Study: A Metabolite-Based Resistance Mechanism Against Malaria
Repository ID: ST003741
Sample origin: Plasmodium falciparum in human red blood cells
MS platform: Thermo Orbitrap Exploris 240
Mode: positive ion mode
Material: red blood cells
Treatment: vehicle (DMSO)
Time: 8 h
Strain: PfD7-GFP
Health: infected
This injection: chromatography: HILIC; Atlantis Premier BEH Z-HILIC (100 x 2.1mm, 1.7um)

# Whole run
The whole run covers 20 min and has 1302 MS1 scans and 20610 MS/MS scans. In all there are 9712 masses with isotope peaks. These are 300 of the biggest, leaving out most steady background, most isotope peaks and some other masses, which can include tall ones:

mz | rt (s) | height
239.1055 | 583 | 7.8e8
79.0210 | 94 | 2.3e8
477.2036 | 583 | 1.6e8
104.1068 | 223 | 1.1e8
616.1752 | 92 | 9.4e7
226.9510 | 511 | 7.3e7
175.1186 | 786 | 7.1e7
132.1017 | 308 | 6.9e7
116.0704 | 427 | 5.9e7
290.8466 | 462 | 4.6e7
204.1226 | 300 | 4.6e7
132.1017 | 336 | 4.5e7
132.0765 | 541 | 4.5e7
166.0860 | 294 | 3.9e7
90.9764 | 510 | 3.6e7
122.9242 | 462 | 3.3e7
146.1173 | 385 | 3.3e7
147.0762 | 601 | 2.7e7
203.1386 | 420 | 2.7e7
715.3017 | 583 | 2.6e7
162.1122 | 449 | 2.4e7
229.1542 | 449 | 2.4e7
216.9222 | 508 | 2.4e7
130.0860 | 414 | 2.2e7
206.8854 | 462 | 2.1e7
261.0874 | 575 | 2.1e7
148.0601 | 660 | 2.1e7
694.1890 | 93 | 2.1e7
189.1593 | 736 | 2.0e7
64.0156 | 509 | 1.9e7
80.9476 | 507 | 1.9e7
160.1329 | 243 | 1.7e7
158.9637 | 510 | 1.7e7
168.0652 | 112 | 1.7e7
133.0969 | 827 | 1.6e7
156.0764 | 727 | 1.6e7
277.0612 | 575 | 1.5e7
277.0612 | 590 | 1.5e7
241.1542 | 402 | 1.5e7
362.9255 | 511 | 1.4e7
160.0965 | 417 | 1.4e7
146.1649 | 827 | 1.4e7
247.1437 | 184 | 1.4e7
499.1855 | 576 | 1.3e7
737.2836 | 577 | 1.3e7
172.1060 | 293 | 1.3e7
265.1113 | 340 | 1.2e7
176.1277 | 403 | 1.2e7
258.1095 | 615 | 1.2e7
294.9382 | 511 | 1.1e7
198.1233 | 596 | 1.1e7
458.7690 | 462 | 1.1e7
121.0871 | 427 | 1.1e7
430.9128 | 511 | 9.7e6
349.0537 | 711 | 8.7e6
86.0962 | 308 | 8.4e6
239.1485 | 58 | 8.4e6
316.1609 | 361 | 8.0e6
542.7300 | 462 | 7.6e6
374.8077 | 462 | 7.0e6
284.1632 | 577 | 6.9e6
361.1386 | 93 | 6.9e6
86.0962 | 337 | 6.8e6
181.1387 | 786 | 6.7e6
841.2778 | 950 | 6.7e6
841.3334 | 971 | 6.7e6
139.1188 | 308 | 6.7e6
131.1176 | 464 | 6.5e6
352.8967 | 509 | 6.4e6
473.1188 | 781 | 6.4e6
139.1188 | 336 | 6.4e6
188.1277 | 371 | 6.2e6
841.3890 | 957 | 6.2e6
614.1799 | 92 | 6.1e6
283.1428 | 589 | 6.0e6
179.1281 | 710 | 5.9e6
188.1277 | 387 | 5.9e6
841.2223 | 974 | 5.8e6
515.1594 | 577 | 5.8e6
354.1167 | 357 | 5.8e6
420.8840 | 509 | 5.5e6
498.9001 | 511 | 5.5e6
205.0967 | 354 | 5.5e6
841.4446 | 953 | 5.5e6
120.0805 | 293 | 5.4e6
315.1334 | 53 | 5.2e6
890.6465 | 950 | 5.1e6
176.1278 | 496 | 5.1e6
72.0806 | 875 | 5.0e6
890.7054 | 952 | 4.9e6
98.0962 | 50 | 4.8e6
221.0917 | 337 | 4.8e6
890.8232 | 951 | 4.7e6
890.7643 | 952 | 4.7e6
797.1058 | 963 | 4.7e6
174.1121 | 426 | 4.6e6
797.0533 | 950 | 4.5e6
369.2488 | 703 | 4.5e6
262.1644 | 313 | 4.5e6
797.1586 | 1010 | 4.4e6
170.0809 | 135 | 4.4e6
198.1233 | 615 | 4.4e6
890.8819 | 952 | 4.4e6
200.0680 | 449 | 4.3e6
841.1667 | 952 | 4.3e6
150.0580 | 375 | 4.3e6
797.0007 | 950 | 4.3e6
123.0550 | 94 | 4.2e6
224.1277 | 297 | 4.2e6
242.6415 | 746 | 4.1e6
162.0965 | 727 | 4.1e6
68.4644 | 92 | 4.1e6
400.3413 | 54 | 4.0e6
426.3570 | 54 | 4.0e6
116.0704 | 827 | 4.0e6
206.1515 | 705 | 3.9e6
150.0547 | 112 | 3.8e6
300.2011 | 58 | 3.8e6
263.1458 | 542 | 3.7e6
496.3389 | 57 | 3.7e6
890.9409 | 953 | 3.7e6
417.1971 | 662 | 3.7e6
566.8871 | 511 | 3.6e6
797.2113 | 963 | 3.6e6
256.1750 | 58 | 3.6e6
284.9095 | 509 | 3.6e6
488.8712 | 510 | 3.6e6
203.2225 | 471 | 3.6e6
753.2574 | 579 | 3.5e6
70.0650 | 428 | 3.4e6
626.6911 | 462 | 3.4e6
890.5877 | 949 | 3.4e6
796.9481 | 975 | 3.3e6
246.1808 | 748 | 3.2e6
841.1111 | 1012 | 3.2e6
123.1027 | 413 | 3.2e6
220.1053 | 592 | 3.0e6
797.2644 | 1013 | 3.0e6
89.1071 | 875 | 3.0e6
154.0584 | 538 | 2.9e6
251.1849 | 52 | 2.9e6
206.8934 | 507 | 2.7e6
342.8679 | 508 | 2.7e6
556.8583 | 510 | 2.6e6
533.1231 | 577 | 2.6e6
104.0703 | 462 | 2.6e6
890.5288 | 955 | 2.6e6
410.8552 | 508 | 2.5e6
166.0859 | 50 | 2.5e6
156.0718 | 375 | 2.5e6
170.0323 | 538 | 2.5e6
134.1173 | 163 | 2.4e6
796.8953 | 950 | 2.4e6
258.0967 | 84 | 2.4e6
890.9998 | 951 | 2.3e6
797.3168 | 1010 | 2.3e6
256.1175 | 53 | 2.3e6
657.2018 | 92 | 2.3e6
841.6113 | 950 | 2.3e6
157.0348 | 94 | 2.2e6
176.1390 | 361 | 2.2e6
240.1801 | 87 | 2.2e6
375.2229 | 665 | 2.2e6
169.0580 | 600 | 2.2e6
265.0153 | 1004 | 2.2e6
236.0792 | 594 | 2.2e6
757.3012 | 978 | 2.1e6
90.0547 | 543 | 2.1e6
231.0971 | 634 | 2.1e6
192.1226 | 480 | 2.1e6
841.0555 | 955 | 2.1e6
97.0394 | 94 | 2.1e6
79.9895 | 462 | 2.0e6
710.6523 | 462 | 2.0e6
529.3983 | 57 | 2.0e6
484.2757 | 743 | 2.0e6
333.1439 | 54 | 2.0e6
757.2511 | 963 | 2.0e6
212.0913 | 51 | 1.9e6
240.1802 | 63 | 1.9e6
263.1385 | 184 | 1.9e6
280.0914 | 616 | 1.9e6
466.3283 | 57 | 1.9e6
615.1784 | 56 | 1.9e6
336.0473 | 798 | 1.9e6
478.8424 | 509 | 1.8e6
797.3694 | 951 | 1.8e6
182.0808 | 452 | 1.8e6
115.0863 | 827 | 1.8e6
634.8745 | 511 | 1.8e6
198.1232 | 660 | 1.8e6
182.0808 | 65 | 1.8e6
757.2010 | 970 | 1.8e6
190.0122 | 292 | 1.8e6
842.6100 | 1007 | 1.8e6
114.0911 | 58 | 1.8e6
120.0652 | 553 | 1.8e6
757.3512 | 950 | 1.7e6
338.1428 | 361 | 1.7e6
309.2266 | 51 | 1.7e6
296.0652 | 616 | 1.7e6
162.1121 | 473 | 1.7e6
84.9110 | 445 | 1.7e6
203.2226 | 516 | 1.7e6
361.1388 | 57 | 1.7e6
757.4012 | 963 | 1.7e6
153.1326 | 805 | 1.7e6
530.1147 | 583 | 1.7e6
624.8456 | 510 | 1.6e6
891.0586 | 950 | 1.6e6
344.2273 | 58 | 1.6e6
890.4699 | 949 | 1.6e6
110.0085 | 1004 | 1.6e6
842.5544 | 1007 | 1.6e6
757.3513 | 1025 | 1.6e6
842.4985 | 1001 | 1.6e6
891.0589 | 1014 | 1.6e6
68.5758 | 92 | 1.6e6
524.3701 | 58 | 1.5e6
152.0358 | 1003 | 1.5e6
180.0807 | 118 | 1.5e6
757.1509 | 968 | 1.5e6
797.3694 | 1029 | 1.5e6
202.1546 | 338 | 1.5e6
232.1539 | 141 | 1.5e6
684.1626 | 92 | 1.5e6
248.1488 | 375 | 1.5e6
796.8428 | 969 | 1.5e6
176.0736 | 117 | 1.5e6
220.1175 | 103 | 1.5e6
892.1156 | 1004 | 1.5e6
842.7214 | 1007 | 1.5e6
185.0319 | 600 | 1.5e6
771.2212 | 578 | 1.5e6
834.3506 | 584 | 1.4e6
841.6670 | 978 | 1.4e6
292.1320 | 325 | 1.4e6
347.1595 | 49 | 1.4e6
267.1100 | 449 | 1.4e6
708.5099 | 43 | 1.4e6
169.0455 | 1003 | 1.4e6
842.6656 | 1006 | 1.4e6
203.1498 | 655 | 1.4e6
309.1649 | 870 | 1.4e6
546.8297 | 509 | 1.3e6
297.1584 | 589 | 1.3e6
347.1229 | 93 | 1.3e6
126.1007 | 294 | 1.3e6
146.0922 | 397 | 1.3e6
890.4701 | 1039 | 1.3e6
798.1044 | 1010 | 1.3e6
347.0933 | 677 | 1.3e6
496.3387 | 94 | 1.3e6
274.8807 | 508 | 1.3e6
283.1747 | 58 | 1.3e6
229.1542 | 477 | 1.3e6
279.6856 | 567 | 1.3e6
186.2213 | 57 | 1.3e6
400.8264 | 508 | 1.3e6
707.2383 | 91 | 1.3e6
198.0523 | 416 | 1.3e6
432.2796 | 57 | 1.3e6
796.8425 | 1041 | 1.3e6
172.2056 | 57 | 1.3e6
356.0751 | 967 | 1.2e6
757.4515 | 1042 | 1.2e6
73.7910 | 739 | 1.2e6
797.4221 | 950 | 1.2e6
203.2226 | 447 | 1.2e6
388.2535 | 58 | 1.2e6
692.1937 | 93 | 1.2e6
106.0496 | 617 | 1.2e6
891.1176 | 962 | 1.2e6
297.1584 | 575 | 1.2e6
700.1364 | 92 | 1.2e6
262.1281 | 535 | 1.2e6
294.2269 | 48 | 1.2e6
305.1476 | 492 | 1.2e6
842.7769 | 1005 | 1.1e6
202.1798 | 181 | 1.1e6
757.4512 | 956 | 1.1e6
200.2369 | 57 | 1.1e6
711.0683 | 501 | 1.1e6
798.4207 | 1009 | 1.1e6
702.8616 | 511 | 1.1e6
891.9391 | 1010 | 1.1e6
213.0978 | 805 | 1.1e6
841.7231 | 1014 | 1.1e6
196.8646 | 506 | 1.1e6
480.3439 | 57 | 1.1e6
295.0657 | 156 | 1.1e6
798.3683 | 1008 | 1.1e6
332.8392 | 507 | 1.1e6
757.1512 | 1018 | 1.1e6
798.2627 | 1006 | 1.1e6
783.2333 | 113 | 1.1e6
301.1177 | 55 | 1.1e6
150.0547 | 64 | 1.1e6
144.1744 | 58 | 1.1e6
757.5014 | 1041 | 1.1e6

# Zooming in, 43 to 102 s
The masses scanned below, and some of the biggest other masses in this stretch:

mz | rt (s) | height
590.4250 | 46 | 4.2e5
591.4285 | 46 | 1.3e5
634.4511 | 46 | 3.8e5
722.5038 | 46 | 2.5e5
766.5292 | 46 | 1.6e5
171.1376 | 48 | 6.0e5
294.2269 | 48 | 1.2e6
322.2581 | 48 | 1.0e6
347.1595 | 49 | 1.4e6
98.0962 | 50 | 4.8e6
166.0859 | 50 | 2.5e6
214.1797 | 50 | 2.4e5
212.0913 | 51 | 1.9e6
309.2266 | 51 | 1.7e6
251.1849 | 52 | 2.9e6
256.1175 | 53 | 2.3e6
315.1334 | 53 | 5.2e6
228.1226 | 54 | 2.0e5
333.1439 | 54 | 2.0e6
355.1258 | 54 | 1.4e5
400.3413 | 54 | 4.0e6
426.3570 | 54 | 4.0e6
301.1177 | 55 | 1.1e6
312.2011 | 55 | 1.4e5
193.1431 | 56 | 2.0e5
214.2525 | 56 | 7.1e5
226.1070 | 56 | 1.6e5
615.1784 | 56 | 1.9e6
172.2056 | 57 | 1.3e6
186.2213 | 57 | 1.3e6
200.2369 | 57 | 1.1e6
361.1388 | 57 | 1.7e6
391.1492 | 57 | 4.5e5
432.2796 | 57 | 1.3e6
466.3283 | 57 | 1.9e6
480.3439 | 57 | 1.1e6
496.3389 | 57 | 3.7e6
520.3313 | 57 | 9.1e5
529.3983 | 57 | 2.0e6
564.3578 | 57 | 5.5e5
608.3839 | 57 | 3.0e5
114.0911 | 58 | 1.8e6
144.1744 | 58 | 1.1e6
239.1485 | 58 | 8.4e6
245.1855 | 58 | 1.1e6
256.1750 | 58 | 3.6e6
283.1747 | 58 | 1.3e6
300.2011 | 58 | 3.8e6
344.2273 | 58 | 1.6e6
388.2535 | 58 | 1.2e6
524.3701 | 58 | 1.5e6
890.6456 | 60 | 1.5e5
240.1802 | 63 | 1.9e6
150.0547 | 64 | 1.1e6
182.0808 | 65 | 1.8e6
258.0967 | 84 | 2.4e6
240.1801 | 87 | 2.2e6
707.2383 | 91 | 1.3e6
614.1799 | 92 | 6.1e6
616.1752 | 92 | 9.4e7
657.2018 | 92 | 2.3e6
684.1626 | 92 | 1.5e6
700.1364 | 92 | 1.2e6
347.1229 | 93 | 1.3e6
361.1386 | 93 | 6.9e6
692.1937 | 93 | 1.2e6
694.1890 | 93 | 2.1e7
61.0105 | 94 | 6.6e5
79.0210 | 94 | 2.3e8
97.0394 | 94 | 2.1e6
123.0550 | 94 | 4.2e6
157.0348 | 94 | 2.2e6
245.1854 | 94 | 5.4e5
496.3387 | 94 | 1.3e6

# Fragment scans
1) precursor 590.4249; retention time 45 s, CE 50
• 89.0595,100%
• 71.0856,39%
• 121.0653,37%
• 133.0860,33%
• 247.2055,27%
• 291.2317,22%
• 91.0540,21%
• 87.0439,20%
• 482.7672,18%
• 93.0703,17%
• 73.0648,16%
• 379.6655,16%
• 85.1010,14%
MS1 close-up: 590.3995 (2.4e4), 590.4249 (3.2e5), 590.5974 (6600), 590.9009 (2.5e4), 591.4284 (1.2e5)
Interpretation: [M+NH4]+ of C31H56O9; a weak lead is CCCCCCCCCc1ccc(OCCOCCOCCOCCOCCOCCOCCOCCO)cc1 or something close to it. Class: Phenol ethers.
Peak formulas, by exact mass:
- 71.0856 C5H11+
- 73.0648 C4H9O+
- 85.1010 C6H13+
- 87.0439 C4H7O2+
- 91.0540 C7H7+
- 93.0703 C7H9+
- 121.0653 C8H9O+
- 247.2055 C17H27O+
- 291.2317 C19H31O2+
Ranked candidates for C31H56O9 [M+NH4]+:
- CCCCCCCCCc1ccc(OCCOCCOCCOCCOCCOCCOCCOCCO)cc1 (0.42)
- CCCCCCC(C)(C)c1ccc(OCCOCCOCCOCCOCCOCCOCCOCCO)cc1 (0.07)
- CCC(C)CCC(CC)c1ccc(OCCOCCOCCOCCOCCOCCOCCOCCO)cc1 (0.03)
- not listed (0.48)

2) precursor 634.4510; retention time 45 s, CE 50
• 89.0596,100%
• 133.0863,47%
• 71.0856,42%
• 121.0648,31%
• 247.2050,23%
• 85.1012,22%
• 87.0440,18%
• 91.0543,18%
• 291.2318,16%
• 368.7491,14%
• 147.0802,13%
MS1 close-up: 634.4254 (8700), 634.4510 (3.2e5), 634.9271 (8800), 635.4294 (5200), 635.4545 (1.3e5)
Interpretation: Tentatively Nonoxynol-9, CCCCCCCCCc1ccc(OCCOCCOCCOCCOCCOCCOCCOCCOCCO)cc1 (C33H60O10, [M+NH4]+).
Peak formulas, by exact mass:
- 71.0856 C5H11+
- 85.1012 C6H13+
- 87.0440 C4H7O2+
- 89.0596 C4H9O2+
- 91.0543 C7H7+
- 121.0648 C8H9O+
- 133.0863 C6H13O3+
- 147.0802 C10H11O+
- 247.2050 C17H27O+
- 291.2318 C19H31O2+
Ranked candidates for C33H60O10 [M+NH4]+:
- Nonoxynol-9, CCCCCCCCCc1ccc(OCCOCCOCCOCCOCCOCCOCCOCCOCCO)cc1 (0.52)
- CCCCCCC(C)(C)c1ccc(OCCOCCOCCOCCOCCOCCOCCOCCOCCO)cc1 (0.08)
- CCC(C)CC(C)(CC)c1ccc(OCCOCCOCCOCCOCCOCCOCCOCCOCCO)cc1 (0.06)
- CCC(C)CCC(CC)c1ccc(OCCOCCOCCOCCOCCOCCOCCOCCOCCO)cc1 (0.06)
- not listed (0.28)

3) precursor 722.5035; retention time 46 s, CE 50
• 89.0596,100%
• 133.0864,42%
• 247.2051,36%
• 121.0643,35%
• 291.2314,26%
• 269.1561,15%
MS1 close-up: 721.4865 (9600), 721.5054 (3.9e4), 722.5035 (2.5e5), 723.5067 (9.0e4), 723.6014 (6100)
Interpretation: Best ion formula, uncertain: C37H72NO12+. This spectrum alone may not be enough to confirm it.
Peak formulas, by exact mass:
- 89.0596 C4H9O2+
- 121.0643 C8H9O+
- 133.0864 C6H13O3+
- 247.2051 C17H27O+
- 291.2314 C19H31O2+
Ranked candidates for C37H68O12 [M+NH4]+:
- CCCCCCCCCc1ccc(OCCOCCOCCOCCOCCOCCOCCOCCOCCOCCOCCO)cc1 (0.16)
- not listed (0.84)

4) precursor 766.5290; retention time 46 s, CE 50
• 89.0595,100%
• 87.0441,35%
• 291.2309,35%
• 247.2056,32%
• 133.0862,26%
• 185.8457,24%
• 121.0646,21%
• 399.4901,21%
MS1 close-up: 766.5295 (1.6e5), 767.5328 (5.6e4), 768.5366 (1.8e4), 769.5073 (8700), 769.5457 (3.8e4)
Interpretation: Tentatively CCCCCCCCCc1ccc(OCCOCCOCCOCCOCCOCCOCCOCCOCCOCCOCCOCCO)cc1 (C39H72O13, [M+NH4]+).
Peak formulas, by exact mass:
- 87.0441 C4H7O2+
- 89.0595 C4H9O2+
- 121.0646 C8H9O+
- 133.0862 C6H13O3+
- 247.2056 C17H27O+
- 291.2309 C19H31O2+
Ranked candidates for C39H72O13 [M+NH4]+:
- CCCCCCCCCc1ccc(OCCOCCOCCOCCOCCOCCOCCOCCOCCOCCOCCOCCO)cc1 (0.68)
- not listed (0.32)

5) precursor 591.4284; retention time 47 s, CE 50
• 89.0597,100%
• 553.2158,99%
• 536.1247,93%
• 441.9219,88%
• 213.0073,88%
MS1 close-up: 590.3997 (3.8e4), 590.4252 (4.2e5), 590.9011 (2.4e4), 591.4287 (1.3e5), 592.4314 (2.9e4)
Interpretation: Ion formula C31H60NO9+; adduct and structure open. The selected precursor is its M+1 isotope peak.

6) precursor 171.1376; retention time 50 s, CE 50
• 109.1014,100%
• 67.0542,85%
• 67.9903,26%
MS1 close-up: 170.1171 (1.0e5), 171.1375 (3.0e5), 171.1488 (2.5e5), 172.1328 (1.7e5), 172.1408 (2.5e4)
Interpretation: Likely formula C10H18O2 ([M+H]+, ion C10H19O2+).
Peak formulas, by exact mass:
- 67.0542 C5H7+
- 109.1014 C8H13+ (loss of C2H6O2)

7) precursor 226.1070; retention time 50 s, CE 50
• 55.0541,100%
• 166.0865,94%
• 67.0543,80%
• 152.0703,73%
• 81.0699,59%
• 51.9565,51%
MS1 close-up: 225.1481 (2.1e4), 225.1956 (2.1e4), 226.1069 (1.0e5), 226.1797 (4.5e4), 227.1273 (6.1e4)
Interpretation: Ion formula C11H16NO4+; adduct and structure open.
Peak formulas, by exact mass:
- 55.0541 C4H7+
- 67.0543 C5H7+
- 81.0699 C6H9+
- 152.0703 C8H10NO2+ (loss of C3H6O2)
- 166.0865 C9H12NO2+ (loss of C2H4O2)

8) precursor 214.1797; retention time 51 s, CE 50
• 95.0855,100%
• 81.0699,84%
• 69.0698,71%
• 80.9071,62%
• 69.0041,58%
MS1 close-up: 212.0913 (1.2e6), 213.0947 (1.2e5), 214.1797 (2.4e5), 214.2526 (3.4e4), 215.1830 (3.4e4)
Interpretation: Ion formula C12H24NO2+; adduct and structure open.
Peak formulas, by exact mass:
- 69.0698 C5H9+
- 81.0699 C6H9+
- 95.0855 C7H11+

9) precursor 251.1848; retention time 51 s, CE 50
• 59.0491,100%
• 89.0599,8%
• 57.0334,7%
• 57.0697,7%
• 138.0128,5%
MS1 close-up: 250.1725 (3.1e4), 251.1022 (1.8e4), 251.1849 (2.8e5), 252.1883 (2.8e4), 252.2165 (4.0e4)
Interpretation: Likely formula C12H26O5 ([M+H]+, ion C12H27O5+).
Peak formulas, by exact mass:
- 57.0334 C3H5O+
- 57.0697 C4H9+
- 59.0491 C3H7O+
- 89.0599 C4H9O2+
Ranked candidates for C12H26O5 [M+H]+:
- Tetrapropylene glycol, CC(O)COC(C)COC(C)COC(C)CO (0.47)
- CC(O)COC(C)COCC(C)OCC(C)O (0.06)
- not listed (0.47)

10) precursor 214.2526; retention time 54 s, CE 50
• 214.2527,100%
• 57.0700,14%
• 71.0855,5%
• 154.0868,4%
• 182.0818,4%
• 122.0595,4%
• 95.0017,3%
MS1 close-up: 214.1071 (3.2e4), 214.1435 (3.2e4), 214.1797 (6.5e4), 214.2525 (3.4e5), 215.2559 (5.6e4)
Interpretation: Ion formula C14H32N+; adduct and structure open. Class: Organonitrogen compounds.
Peak formulas, by exact mass:
- 57.0700 C4H9+
- 71.0855 C5H11+
- 214.2527 C14H32N+ (precursor)

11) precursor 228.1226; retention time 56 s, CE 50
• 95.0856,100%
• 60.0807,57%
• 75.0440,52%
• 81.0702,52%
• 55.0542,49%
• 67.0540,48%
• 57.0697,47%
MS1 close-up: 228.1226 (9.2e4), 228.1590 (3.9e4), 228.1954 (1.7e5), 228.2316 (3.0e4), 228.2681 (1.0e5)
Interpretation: Ion formula C11H18NO4+; adduct and structure open.
Peak formulas, by exact mass:
- 55.0542 C4H7+
- 57.0697 C4H9+
- 67.0540 C5H7+
- 75.0440 C3H7O2+
- 81.0702 C6H9+
- 95.0856 C7H11+

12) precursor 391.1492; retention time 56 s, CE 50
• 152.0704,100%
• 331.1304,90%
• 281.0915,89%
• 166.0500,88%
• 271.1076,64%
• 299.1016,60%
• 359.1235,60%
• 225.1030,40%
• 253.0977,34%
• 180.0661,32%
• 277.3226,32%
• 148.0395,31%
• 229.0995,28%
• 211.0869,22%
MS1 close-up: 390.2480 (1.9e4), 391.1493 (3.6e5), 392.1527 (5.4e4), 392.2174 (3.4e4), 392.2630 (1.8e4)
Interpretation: Likely formula C19H22N2O7 ([M+H]+, ion C19H23N2O7+).
Peak formulas, by exact mass:
- 148.0395 C8H6NO2+
- 152.0704 C8H10NO2+
- 166.0500 C8H8NO3+
- 180.0661 C9H10NO3+
- 211.0869 C13H11N2O+
- 253.0977 C15H13N2O2+
- 271.1076 C15H15N2O3+
- 281.0915 C16H13N2O3+
- 299.1016 C16H15N2O4+ (loss of C3H8O3)
- 359.1235 C18H19N2O6+ (loss of CH4O)

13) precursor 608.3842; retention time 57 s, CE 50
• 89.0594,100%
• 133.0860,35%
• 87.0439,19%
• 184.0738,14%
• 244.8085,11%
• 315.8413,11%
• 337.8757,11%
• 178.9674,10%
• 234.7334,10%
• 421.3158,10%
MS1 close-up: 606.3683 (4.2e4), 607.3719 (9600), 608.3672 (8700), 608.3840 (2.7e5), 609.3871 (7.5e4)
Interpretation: Tentatively HO-PEG13-OH, OCCOCCOCCOCCOCCOCCOCCOCCOCCOCCOCCOCCOCCO (C26H54O14, [M+NH4]+). This scan alone may not settle the call.
Peak formulas, by exact mass:
- 87.0439 C4H7O2+
- 89.0594 C4H9O2+
- 133.0860 C6H13O3+
Ranked candidates for C26H54O14 [M+NH4]+:
- HO-PEG13-OH, OCCOCCOCCOCCOCCOCCOCCOCCOCCOCCOCCOCCOCCO (0.61)
- not listed (0.39)

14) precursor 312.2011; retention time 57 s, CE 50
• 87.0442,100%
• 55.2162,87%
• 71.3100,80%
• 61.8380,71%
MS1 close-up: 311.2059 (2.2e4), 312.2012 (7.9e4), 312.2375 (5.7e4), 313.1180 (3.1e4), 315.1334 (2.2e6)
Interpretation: Best ion formula, uncertain: C13H30NO7+. This scan alone may not settle the call. Some main peaks are unassigned, so the spectrum may be mixed. The spectrum may be mixed.

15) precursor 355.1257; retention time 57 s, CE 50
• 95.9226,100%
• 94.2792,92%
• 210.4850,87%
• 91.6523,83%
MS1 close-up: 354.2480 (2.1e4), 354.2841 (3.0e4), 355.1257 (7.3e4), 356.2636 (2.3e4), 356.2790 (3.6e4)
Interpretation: Best ion formula, uncertain: C17H20N2NaO5+. Another ion of the same compound would help confirm this. Some main peaks are unassigned, so the spectrum may be mixed.

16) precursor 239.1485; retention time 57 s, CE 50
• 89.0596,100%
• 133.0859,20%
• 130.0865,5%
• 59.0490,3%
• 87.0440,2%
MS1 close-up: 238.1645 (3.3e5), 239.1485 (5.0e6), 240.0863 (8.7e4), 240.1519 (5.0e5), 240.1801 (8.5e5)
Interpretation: Likely pentaethylene glycol, OCCOCCOCCOCCOCCO (C10H22O6, [M+H]+). Class: Organooxygen compounds.
Peak formulas, by exact mass:
- 89.0596 C4H9O2+
- 133.0859 C6H13O3+
Ranked candidates for C10H22O6 [M+H]+:
- pentaethylene glycol, OCCOCCOCCOCCOCCO (0.89)
- not listed (0.11)

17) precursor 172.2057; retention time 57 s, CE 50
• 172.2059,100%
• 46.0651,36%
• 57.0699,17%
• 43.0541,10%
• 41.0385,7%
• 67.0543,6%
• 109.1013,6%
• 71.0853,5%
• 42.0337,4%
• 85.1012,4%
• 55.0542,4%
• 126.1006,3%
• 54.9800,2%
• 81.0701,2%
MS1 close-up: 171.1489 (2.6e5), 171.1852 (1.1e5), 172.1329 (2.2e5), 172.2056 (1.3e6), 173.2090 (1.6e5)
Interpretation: Likely formula C11H25N ([M+H]+, ion C11H26N+). Class: Organonitrogen compounds.
Peak formulas, by exact mass:
- 41.0385 C3H5+
- 43.0541 C3H7+
- 46.0651 C2H8N+
- 55.0542 C4H7+
- 57.0699 C4H9+
- 71.0853 C5H11+
- 85.1012 C6H13+ (loss of C5H13N)
- 172.2059 C11H26N+ (precursor)
Ranked candidates for C11H25N [M+H]+:
- N,N-dimethylnonan-1-amine, CCCCCCCCCN(C)C (0.46)
- not listed (0.54)

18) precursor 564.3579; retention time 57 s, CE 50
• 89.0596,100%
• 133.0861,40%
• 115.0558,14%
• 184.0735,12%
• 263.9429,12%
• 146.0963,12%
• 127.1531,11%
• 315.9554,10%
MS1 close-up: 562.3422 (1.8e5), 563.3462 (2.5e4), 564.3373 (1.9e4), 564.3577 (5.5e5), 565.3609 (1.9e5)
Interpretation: [M+NH4]+ of C24H50O13; a weak lead is dodecaethylene glycol, OCCOCCOCCOCCOCCOCCOCCOCCOCCOCCOCCOCCO or something close to it. Class: Organooxygen compounds.
Peak formulas, by exact mass:
- 89.0596 C4H9O2+
- 133.0861 C6H13O3+
Ranked candidates for C24H50O13 [M+NH4]+:
- dodecaethylene glycol, OCCOCCOCCOCCOCCOCCOCCOCCOCCOCCOCCOCCO (0.50)
- COC(COCCOCCOCCOCCOCCOCCOCCOCCOCCOCCO)OC (0.03)
- not listed (0.47)

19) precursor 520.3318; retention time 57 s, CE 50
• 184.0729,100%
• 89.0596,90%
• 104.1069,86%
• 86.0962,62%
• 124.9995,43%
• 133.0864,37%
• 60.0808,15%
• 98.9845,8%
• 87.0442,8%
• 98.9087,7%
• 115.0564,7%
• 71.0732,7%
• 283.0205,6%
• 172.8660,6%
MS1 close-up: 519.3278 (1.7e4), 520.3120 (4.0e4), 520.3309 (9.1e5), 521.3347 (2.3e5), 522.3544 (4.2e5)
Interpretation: By mass alone: 104.1069 C5H14NO+, 89.0596 C4H9O2+, 87.0442 C4H7O2+, 86.0962 C5H12N+, 60.0808 C3H10N+. Formula: undetermined. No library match.

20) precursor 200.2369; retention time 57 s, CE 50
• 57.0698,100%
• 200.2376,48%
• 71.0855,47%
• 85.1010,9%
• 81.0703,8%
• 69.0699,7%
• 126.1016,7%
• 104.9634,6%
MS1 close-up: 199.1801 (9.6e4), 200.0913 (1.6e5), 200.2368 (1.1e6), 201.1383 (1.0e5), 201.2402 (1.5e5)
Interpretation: Ion formula C13H30N+; adduct and structure open. Class: Organonitrogen compounds.
Peak formulas, by exact mass:
- 57.0698 C4H9+
- 69.0699 C5H9+
- 71.0855 C5H11+
- 85.1010 C6H13+
- 200.2376 C13H30N+ (precursor)

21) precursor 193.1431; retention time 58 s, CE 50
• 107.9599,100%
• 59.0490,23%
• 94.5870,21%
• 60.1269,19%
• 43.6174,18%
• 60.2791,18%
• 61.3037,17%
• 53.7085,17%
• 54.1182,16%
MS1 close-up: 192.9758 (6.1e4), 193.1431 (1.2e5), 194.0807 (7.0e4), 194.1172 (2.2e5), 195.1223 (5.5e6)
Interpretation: Ion formula C9H21O4+; adduct and structure open. This scan alone may not settle the call. Some main peaks are unassigned, so the spectrum may be mixed.

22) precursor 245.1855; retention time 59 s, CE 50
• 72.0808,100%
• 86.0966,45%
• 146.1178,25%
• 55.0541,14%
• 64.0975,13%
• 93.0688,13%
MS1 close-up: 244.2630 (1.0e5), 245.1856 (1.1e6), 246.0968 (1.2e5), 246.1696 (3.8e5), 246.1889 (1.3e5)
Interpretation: Likely formula C12H24N2O3 ([M+H]+, ion C12H25N2O3+). Class: Carboxylic acids and derivatives.
Peak formulas, by exact mass:
- 55.0541 C4H7+
- 72.0808 C4H10N+
- 86.0966 C5H12N+
- 146.1178 C7H16NO2+ (loss of C5H9NO)

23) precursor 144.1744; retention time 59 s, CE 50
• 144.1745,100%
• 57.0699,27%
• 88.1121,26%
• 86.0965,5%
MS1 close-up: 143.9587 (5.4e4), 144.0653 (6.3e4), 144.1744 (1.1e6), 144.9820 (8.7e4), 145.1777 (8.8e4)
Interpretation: Ion formula C9H22N+; adduct and structure open. Class: Organonitrogen compounds.
Peak formulas, by exact mass:
- 57.0699 C4H9+ (loss of C5H13N)
- 86.0965 C5H12N+ (loss of C4H10)
- 88.1121 C5H14N+ (loss of C4H8)
- 144.1745 C9H22N+ (precursor)
Ranked candidates for C9H21N [M+H]+:
- N-butyl-N-methylbutan-1-amine, CCCCN(C)CCCC (0.15)
- not listed (0.85)

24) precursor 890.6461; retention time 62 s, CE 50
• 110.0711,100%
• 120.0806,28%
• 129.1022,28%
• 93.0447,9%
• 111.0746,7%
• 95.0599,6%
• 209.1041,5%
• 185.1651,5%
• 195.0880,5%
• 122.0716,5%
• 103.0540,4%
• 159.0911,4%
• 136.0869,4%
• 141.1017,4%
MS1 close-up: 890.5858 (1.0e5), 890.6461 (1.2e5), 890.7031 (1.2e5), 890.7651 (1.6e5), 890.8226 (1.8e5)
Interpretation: By mass alone: 129.1022 C6H13N2O+, 120.0806 C8H10N+, 110.0711 C5H8N3+, 95.0599 C5H7N2+, 93.0447 C5H5N2+. Formula: undetermined. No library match. The spectrum may be mixed.

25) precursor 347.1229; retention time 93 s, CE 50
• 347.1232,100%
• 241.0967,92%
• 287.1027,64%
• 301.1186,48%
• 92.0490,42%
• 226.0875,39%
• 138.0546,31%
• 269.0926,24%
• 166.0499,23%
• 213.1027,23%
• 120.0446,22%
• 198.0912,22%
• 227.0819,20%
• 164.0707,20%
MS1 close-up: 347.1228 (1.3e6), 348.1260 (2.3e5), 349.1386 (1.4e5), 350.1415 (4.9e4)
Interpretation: Likely formula C17H18N2O6 ([M+H]+, ion C17H19N2O6+).
Peak formulas, by exact mass:
- 92.0490 C6H6N+
- 120.0446 C7H6NO+
- 138.0546 C7H8NO2+
- 164.0707 C9H10NO2+
- 166.0499 C8H8NO3+
- 198.0912 C13H12NO+
- 213.1027 C13H13N2O+
- 227.0819 C13H11N2O2+
- 241.0967 C14H13N2O2+
- 269.0926 C15H13N2O3+ (loss of C2H6O3)
- 287.1027 C15H15N2O4+ (loss of C2H4O2)
- 301.1186 C16H17N2O4+ (loss of CH2O2)
- 347.1232 C17H19N2O6+ (precursor)

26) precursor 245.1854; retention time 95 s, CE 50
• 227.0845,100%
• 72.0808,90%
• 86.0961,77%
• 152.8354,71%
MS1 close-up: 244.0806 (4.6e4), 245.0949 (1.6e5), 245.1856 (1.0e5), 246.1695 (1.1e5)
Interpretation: Best ion formula, uncertain: C12H25N2O3+. Some main peaks are unassigned, so the spectrum may be mixed. The spectrum may be mixed.

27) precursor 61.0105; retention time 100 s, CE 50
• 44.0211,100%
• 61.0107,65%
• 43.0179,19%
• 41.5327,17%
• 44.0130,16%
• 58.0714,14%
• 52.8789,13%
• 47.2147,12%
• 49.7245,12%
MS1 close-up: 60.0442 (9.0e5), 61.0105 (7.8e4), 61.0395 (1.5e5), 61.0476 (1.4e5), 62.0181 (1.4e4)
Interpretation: Best ion formula, uncertain: C2H5S+. Another ion of the same compound would help confirm this. The spectrum may be mixed.

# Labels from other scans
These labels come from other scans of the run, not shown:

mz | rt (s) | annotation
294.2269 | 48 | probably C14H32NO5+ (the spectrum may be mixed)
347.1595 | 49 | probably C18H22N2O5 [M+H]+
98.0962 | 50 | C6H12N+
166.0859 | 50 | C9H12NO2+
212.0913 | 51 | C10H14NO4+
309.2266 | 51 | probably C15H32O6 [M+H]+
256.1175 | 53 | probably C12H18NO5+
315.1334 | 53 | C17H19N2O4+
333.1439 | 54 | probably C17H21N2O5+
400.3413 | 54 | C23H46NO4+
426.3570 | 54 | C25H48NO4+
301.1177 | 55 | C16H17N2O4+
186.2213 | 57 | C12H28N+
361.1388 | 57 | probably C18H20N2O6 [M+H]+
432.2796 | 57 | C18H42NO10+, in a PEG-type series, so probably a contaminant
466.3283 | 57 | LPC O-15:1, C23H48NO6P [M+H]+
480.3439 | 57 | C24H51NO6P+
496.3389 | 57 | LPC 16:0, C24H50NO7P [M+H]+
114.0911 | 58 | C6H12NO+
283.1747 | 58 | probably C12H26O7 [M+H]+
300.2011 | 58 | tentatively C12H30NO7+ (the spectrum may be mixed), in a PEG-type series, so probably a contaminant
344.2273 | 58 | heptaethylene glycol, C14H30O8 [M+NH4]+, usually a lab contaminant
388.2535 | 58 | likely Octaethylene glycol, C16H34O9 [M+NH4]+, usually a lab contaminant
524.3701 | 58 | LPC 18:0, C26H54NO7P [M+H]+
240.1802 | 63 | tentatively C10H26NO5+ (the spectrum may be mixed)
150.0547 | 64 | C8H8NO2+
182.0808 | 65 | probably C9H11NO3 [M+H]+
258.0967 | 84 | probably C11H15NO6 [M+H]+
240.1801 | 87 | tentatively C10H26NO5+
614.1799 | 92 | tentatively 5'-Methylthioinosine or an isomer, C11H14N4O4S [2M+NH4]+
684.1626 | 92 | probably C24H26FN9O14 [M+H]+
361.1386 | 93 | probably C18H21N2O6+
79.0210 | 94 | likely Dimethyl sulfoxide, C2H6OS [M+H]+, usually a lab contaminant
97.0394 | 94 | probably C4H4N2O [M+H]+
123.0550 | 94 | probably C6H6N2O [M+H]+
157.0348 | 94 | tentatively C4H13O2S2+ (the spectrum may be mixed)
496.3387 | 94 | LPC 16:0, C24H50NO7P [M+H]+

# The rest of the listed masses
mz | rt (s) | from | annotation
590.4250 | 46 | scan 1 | tentatively CCCCCCCCCc1ccc(OCCOCCOCCOCCOCCOCCOCCOCCO)cc1 or an isomer, C31H56O9 [M+NH4]+, usually a lab contaminant
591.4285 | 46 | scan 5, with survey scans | probably an isotope peak of 590.4250
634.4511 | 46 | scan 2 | tentatively Nonoxynol-9, C33H60O10 [M+NH4]+, usually a lab contaminant
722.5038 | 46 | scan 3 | tentatively C37H72NO12+, in a PEG-type series, so probably a contaminant
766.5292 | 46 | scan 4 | tentatively CCCCCCCCCc1ccc(OCCOCCOCCOCCOCCOCCOCCOCCOCCOCCOCCOCCO)cc1, C39H72O13 [M+NH4]+, usually a lab contaminant
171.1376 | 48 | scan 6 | probably C10H18O2 [M+H]+
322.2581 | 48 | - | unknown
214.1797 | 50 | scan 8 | C12H24NO2+
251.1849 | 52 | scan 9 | probably C12H26O5 [M+H]+
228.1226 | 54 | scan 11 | C11H18NO4+
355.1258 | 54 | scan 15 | tentatively C17H20N2NaO5+ (the spectrum may be mixed)
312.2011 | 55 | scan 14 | tentatively C13H30NO7+ (the spectrum may be mixed)
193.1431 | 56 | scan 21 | probably C9H21O4+ (the spectrum may be mixed)
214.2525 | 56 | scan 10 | C14H32N+
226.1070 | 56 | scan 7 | C11H16NO4+
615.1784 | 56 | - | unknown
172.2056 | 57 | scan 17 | probably C11H25N [M+H]+
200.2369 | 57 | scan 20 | C13H30N+
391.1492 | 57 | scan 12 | probably C19H22N2O7 [M+H]+
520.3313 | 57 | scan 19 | unknown
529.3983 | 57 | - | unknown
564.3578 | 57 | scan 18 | tentatively dodecaethylene glycol or an isomer, C24H50O13 [M+NH4]+, usually a lab contaminant
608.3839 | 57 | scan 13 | tentatively HO-PEG13-OH, C26H54O14 [M+NH4]+, usually a lab contaminant
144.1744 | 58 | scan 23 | C9H22N+
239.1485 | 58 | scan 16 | likely pentaethylene glycol, C10H22O6 [M+H]+, usually a lab contaminant
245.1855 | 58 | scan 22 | probably C12H24N2O3 [M+H]+
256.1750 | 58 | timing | probably [M+NH4]+ of the molecule that gives 239.1485 (likely pentaethylene glycol), usually a lab contaminant
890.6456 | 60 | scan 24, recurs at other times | unknown (perhaps background, or a peak's tail)
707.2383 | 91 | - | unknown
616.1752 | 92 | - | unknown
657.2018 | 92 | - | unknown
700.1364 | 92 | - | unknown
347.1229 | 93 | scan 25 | probably C17H18N2O6 [M+H]+
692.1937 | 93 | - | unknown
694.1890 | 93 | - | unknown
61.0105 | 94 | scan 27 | tentatively C2H5S+ (the spectrum may be mixed)
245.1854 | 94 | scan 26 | tentatively C12H25N2O3+ (the spectrum may be mixed)

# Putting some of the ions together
- At 58 s, 2 masses probably come from one molecule, likely pentaethylene glycol (C10H22O6), usually a lab contaminant: 239.1485 [M+H]+ and 256.1750 [M+NH4]+.